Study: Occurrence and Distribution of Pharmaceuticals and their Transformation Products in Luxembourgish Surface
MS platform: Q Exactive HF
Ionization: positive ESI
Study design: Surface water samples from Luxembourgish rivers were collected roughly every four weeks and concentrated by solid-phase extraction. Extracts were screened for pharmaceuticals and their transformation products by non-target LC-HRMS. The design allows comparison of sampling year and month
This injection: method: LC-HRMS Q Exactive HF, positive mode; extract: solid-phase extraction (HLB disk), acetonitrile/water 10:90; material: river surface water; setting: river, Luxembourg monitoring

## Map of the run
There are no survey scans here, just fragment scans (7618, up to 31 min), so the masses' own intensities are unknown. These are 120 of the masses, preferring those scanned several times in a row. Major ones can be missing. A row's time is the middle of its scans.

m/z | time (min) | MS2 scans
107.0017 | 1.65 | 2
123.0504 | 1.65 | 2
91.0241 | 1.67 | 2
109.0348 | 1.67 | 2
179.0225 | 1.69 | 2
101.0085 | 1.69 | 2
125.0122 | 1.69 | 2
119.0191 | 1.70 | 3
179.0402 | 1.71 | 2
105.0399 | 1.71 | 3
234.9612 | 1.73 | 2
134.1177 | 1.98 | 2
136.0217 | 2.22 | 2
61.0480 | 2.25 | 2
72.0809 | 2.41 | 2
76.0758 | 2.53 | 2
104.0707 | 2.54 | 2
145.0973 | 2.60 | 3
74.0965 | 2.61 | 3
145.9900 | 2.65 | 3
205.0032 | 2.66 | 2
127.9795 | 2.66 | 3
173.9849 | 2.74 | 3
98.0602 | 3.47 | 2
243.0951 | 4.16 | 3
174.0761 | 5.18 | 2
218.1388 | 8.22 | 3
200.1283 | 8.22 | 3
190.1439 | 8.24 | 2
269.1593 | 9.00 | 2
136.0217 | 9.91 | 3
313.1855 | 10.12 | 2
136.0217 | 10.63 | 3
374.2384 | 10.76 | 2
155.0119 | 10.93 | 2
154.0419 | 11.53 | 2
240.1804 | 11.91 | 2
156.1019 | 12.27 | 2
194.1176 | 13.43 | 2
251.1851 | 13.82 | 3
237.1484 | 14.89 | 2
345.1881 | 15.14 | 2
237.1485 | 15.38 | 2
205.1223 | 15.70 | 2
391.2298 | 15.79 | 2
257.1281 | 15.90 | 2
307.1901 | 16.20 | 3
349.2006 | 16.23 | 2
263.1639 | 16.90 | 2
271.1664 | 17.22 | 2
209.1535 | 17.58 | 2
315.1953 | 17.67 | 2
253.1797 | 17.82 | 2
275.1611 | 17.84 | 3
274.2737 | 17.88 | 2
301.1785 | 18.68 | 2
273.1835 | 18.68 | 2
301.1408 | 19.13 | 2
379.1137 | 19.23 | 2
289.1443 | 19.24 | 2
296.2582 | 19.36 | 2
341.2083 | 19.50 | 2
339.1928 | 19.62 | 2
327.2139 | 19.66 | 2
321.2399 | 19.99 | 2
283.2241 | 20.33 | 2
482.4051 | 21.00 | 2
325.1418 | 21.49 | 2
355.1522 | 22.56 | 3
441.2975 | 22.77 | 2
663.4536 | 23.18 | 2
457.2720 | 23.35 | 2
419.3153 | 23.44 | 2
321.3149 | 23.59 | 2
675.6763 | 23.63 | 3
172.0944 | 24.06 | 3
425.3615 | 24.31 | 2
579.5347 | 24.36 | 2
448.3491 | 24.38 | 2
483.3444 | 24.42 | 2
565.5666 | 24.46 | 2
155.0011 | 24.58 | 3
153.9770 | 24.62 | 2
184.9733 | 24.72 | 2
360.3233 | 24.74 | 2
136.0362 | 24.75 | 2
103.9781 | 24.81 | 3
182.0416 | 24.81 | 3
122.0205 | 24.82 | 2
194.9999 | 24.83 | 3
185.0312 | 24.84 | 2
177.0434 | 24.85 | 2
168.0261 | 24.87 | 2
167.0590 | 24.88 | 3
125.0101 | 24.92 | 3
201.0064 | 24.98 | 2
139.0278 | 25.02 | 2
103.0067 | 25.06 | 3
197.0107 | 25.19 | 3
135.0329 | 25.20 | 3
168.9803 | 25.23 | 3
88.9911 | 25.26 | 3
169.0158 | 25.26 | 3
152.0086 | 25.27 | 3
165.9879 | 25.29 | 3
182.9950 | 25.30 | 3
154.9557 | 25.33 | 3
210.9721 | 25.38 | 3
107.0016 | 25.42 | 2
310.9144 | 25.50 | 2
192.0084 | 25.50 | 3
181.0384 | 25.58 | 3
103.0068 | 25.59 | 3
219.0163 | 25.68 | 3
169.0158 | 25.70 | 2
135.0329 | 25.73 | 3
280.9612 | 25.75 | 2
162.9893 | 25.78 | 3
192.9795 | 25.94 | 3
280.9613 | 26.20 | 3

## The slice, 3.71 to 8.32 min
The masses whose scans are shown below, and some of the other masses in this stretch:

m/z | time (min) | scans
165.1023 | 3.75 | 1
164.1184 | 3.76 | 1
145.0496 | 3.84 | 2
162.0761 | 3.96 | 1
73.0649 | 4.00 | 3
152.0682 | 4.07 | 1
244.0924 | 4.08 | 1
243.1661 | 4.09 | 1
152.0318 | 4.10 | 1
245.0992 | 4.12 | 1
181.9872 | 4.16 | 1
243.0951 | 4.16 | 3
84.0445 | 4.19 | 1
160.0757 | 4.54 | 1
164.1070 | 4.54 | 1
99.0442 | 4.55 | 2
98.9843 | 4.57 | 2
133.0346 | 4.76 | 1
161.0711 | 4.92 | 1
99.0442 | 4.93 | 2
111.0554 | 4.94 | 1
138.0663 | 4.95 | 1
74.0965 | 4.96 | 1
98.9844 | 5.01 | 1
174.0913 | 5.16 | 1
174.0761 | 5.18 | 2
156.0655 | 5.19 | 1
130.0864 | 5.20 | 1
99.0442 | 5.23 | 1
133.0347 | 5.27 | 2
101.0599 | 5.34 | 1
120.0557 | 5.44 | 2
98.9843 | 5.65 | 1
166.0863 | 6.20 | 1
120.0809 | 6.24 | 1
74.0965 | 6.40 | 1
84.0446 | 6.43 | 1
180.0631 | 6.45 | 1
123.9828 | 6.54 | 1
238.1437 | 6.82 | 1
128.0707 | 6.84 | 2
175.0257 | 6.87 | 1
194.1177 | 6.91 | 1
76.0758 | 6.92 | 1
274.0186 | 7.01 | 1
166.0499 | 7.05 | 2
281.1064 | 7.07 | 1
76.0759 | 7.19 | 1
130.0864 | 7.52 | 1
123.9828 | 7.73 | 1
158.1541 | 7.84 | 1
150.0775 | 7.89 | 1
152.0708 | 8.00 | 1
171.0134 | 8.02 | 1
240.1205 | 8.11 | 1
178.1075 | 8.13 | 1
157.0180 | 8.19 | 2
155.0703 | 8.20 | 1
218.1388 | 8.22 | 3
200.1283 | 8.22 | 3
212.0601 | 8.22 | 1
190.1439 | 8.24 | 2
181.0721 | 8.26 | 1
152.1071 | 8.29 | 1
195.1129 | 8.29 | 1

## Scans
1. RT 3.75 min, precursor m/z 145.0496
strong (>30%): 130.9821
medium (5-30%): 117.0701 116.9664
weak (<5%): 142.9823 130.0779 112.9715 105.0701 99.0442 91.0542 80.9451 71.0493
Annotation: Tentative composition C6H9O4+.

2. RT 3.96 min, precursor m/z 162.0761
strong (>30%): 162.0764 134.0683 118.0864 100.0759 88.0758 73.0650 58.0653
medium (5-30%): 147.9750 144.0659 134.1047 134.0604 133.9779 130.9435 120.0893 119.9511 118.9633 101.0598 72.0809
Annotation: Neutral losses: H2O to 144.0659, CO2 to 118.0864, C2H2O3 to 88.0758. Tentative formulas, best first: C6H12NO4+ 0.90. Under C6H12NO4+: fragment formulas: 144.0659 C6H10NO3+, 118.0864 C5H12NO2+, 101.0598 C5H9O2+, 100.0759 C5H10NO+, 88.0758 C4H10NO+, 73.0650 C4H9O+, 72.0809 C4H10N+, 58.0653 C3H8N+. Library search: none.

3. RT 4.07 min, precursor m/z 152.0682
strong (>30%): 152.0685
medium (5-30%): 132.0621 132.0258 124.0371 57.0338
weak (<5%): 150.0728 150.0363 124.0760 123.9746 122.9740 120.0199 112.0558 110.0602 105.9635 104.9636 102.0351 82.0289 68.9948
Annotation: The ion is C6H11NNaO2+. Another ion of the same compound would help confirm this. Confidence 0.91.
Peaks: 152.0685 C6H11NNaO2+ precursor; 124.0371 C4H7NNaO2+ (loss of C2H4); 110.0602 C6H8NO+; 82.0289 C4H4NO+; 68.9948 CH2NaO2+ (loss of C5H9N); 57.0338 C3H5O+ (loss of C3H6NNaO)

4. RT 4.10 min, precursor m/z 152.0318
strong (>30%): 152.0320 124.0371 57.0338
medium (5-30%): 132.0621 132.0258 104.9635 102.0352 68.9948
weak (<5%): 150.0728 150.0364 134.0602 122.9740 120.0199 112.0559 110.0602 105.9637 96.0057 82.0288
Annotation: Tentative composition C5H7NNaO3+. Another ion of the same compound would help confirm this. Confidence 0.89.
Peaks: 152.0320 C5H7NNaO3+ precursor; 124.0371 C4H7NNaO2+ (loss of CO); 82.0288 C4H4NO+ (loss of CH3NaO2); 68.9948 CH2NaO2+ (loss of C4H5NO); 57.0338 C3H5O+ (loss of C2H2NNaO2)

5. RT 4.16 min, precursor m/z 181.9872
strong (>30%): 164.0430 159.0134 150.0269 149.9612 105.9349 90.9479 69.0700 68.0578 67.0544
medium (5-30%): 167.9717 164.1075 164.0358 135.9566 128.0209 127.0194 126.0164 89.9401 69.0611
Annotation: Likely inorganic or metal-containing ion. A better scan would help confirm this. Confidence 0.78.

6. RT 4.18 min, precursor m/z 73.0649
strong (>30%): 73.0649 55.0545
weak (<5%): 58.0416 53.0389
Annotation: Ion C4H9O+, likely [M+H]+ of C4H8O; structure open. Confidence 0.95. Class: Organooxygen compounds.
Peaks: 73.0649 C4H9O+ precursor; 55.0545 C4H7+ (loss of H2O)
Chance of each structure for C4H8O [M+H]+: Butanone, CCC(C)=O: 0.47; 2-methylpropanal, CC(C)C=O: 0.11; something else: 0.42

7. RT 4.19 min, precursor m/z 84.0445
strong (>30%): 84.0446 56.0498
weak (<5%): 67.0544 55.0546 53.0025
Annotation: Ion C4H6NO+, likely [M+H]+ of C4H5NO; structure open. Confidence 0.80.
Peaks: 84.0446 C4H6NO+ precursor; 56.0498 C3H6N+ (loss of CO)

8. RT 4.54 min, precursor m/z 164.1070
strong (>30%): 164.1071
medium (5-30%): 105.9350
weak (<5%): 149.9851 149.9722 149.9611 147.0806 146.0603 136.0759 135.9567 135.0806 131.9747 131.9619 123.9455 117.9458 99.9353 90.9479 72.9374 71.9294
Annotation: Ion C10H14NO+, likely [M+H]+ of C10H13NO; structure open.

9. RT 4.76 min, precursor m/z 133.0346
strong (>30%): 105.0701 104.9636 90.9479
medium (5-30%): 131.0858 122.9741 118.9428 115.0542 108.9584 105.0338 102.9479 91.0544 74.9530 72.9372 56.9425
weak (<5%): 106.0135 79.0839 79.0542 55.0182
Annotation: No formula scored well. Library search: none.

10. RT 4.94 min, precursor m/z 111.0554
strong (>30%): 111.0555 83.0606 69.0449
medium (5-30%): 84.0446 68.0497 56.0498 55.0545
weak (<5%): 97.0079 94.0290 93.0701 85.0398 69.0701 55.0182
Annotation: The ion is C5H7N2O+. Confidence 1.00.
Peaks: 111.0555 C5H7N2O+ precursor; 84.0446 C4H6NO+ (loss of HCN); 83.0606 C4H7N2+ (loss of CO); 69.0449 C3H5N2+ (loss of C2H2O); 68.0497 C4H6N+ (loss of HNCO); 56.0498 C3H6N+ (loss of C2HNO); 55.0545 C4H7+ (loss of CN2O)

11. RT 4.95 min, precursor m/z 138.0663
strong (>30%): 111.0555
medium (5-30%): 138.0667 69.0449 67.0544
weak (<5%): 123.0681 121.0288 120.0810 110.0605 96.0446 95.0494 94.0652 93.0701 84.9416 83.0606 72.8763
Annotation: The ion is C6H8N3O+. Confidence 1.00.
Peaks: 138.0667 C6H8N3O+ precursor; 111.0555 C5H7N2O+ (loss of HCN); 69.0449 C3H5N2+ (loss of C3H3NO); 67.0544 C5H7+ (loss of CHN3O)

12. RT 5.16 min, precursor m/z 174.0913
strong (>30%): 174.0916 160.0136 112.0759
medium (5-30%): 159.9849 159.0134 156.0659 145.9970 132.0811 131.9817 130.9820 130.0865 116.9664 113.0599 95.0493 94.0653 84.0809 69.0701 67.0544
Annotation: Low-mass fragments fit 132.0811 C9H10N+, 95.0493 C6H7O+, 94.0653 C6H8N+, 67.0544 C5H7+. No formula scored well. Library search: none.

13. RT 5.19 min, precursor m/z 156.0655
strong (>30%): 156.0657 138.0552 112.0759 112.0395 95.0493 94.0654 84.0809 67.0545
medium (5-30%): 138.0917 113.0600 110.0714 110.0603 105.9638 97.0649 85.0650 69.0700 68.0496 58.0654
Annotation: The ion is C7H10NO3+. Confidence 0.98.
Peaks: 156.0657 C7H10NO3+ precursor; 138.0552 C7H8NO2+ (loss of H2O); 113.0600 C6H9O2+ (loss of HNCO); 112.0759 C6H10NO+ (loss of CO2); 112.0395 C5H6NO2+ (loss of C2H4O); 110.0603 C6H8NO+ (loss of CH2O2); 97.0649 C6H9O+ (loss of CHNO2); 95.0493 C6H7O+ (loss of CH3NO2); 94.0654 C6H8N+ (loss of CH2O3); 85.0650 C5H9O+ (loss of C2HNO2); 84.0809 C5H10N+ (loss of C2O3); 69.0700 C5H9+ (loss of C2HNO3); 68.0496 C4H6N+ (loss of C3H4O3); 67.0545 C5H7+ (loss of C2H3NO3); 58.0654 C3H8N+ (loss of C4H2O3)

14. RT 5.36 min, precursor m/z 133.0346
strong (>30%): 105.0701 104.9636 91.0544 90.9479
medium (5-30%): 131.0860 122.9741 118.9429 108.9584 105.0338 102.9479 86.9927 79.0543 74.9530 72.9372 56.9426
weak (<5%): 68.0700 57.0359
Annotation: No formula scored well. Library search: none.

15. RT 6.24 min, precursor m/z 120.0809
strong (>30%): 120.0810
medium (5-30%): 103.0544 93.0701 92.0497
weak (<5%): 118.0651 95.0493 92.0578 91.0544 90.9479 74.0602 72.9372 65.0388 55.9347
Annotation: The ion is C8H10N+. Confidence 1.00. Class: Organonitrogen compounds. Possibly formed in the source.
Peaks: 120.0810 C8H10N+ precursor; 103.0544 C8H7+ (loss of NH3); 93.0701 C7H9+ (loss of HCN); 92.0497 C6H6N+ (loss of C2H4); 91.0544 C7H7+ (loss of CH3N); 65.0388 C5H5+ (loss of C3H5N)

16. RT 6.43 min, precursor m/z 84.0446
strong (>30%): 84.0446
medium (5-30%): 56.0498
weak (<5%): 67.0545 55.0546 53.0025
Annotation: Ion C4H6NO+, likely [M+H]+ of C4H5NO; structure open. Confidence 0.80.
Peaks: 84.0446 C4H6NO+ precursor; 56.0498 C3H6N+ (loss of CO)

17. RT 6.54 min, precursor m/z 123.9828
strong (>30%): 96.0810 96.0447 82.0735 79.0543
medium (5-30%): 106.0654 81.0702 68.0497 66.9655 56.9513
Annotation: No formula scored well. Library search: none.

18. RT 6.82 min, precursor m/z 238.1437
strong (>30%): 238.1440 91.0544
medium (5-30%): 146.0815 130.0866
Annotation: The ion is C13H20NO3+. Confidence 0.99.
Peaks: 238.1440 C13H20NO3+ precursor; 146.0815 C6H12NO3+ (loss of C7H8); 130.0866 C6H12NO2+ (loss of C7H8O); 91.0544 C7H7+ (loss of C6H13NO3)

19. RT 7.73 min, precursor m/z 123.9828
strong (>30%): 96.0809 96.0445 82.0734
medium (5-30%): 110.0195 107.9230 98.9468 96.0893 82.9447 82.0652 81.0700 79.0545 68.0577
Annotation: No formula scored well. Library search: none.

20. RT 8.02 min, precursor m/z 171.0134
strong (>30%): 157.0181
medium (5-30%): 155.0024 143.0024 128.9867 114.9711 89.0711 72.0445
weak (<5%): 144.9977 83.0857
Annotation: No formula scored well. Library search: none.

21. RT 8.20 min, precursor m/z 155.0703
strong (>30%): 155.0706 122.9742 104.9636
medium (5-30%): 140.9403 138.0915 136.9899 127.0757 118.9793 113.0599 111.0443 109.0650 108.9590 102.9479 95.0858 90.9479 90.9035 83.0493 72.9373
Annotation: The ion is C8H11O3+. Possibly formed in the source.

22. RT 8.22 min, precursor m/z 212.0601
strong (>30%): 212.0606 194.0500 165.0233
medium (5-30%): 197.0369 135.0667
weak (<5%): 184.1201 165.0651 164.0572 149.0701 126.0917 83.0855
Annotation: Ion C7H10N5OS+, likely [M+H]+ of C7H9N5OS; structure open. Confidence 0.89. Class: Imidazopyrimidines.
Peaks: 212.0606 C7H10N5OS+ precursor; 197.0369 C6H7N5OS+•; 194.0500 C7H8N5S+ (loss of H2O); 165.0233 C6H5N4S+ (loss of CH5NO); 135.0667 C6H7N4+ (loss of CH3NOS)
Chance of each structure for C7H9N5OS [M+H]+: Cn1cnc2c([S+](C)[O-])nc(N)nc21 (in silico): 0.12; something else: 0.88

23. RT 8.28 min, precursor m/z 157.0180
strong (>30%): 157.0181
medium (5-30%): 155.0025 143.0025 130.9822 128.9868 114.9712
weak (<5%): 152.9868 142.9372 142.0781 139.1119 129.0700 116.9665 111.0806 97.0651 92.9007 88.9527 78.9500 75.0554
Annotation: Neutral losses: C2H4 to 128.9868, C3H6 to 114.9712. No formula scored well. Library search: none.

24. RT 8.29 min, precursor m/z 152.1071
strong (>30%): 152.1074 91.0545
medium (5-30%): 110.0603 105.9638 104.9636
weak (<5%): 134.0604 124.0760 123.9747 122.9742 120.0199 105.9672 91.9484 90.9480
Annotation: Tentative composition C9H14NO+. This spectrum alone may not be enough to confirm it. Confidence 0.84.
Peaks: 152.1074 C9H14NO+ precursor; 110.0603 C6H8NO+ (loss of C3H6); 91.0545 C7H7+ (loss of C2H7NO)

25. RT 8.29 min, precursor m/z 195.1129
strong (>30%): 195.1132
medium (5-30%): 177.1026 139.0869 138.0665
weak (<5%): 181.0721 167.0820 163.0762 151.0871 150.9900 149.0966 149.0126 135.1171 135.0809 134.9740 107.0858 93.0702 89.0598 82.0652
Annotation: The ion is C10H15N2O2+. Confidence 0.99.
Peaks: 195.1132 C10H15N2O2+ precursor; 177.1026 C10H13N2O+ (loss of H2O); 167.0820 C8H11N2O2+ (loss of C2H4); 151.0871 C8H11N2O+ (loss of C2H4O); 139.0869 C7H11N2O+ (loss of C3H4O); 135.0809 C9H11O+ (loss of CH4N2O); 107.0858 C8H11+ (loss of C2H4N2O2); 93.0702 C7H9+ (loss of C3H6N2O2); 82.0652 C5H8N+ (loss of C5H7NO2)

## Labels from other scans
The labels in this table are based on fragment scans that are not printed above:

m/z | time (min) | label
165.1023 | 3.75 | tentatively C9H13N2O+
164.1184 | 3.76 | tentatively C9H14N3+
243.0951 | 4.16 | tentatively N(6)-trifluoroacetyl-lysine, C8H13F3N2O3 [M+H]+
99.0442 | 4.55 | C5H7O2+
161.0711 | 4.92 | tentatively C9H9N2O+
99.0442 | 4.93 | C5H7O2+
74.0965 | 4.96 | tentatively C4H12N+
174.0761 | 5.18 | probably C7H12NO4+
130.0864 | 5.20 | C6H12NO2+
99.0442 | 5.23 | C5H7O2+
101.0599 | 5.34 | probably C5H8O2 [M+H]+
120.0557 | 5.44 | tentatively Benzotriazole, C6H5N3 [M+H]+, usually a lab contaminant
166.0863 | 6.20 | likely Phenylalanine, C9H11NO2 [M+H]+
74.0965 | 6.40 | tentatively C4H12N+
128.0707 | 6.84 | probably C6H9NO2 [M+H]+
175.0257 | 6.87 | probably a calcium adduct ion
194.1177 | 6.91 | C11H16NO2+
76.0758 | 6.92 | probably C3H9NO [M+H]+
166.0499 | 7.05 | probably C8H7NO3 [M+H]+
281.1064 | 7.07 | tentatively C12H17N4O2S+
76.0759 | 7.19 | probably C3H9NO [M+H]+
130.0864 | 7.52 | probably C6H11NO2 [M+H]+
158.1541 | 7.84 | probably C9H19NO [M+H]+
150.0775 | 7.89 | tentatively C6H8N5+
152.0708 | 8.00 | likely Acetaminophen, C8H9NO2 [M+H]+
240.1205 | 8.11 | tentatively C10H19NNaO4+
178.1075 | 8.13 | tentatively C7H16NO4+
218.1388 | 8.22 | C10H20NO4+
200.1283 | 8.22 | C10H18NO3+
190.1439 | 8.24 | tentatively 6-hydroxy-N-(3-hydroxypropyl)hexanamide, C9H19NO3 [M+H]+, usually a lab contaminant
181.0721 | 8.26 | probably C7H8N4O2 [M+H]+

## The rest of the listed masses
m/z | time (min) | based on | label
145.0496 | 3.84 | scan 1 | tentatively C6H9O4+
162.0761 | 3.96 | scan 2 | no label
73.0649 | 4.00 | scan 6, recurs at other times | probably C4H8O [M+H]+ (perhaps background, or a peak's tail)
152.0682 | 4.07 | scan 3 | probably C6H11NNaO2+
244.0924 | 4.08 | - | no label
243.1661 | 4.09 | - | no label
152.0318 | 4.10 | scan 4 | tentatively C5H7NNaO3+
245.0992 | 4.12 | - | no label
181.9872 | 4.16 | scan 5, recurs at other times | probably an inorganic or metal-containing ion (perhaps background, or a peak's tail)
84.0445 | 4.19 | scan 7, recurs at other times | probably C4H5NO [M+H]+ (perhaps background, or a peak's tail)
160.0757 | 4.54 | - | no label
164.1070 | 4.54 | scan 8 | probably C10H13NO [M+H]+
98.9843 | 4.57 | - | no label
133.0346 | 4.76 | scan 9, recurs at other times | no label (perhaps background, or a peak's tail)
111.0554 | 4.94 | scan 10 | C5H7N2O+
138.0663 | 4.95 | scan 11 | C6H8N3O+
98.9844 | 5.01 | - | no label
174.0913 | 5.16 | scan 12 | no label
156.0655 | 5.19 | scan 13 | C7H10NO3+
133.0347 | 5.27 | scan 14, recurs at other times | no label (perhaps background, or a peak's tail)
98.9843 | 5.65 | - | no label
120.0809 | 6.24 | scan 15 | C8H10N+
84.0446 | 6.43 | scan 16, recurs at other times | probably C4H5NO [M+H]+ (perhaps background, or a peak's tail)
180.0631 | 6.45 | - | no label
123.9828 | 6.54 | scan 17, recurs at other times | no label (perhaps background, or a peak's tail)
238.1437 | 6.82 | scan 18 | C13H20NO3+
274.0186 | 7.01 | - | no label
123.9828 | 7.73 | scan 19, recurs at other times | no label (perhaps background, or a peak's tail)
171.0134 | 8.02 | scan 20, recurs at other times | no label (perhaps background, or a peak's tail)
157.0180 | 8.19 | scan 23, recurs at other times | no label (perhaps background, or a peak's tail)
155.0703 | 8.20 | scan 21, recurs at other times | probably C8H11O3+ (perhaps background, or a peak's tail)
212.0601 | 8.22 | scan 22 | probably C7H9N5OS [M+H]+
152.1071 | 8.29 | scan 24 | tentatively C9H14NO+
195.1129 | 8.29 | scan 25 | C10H15N2O2+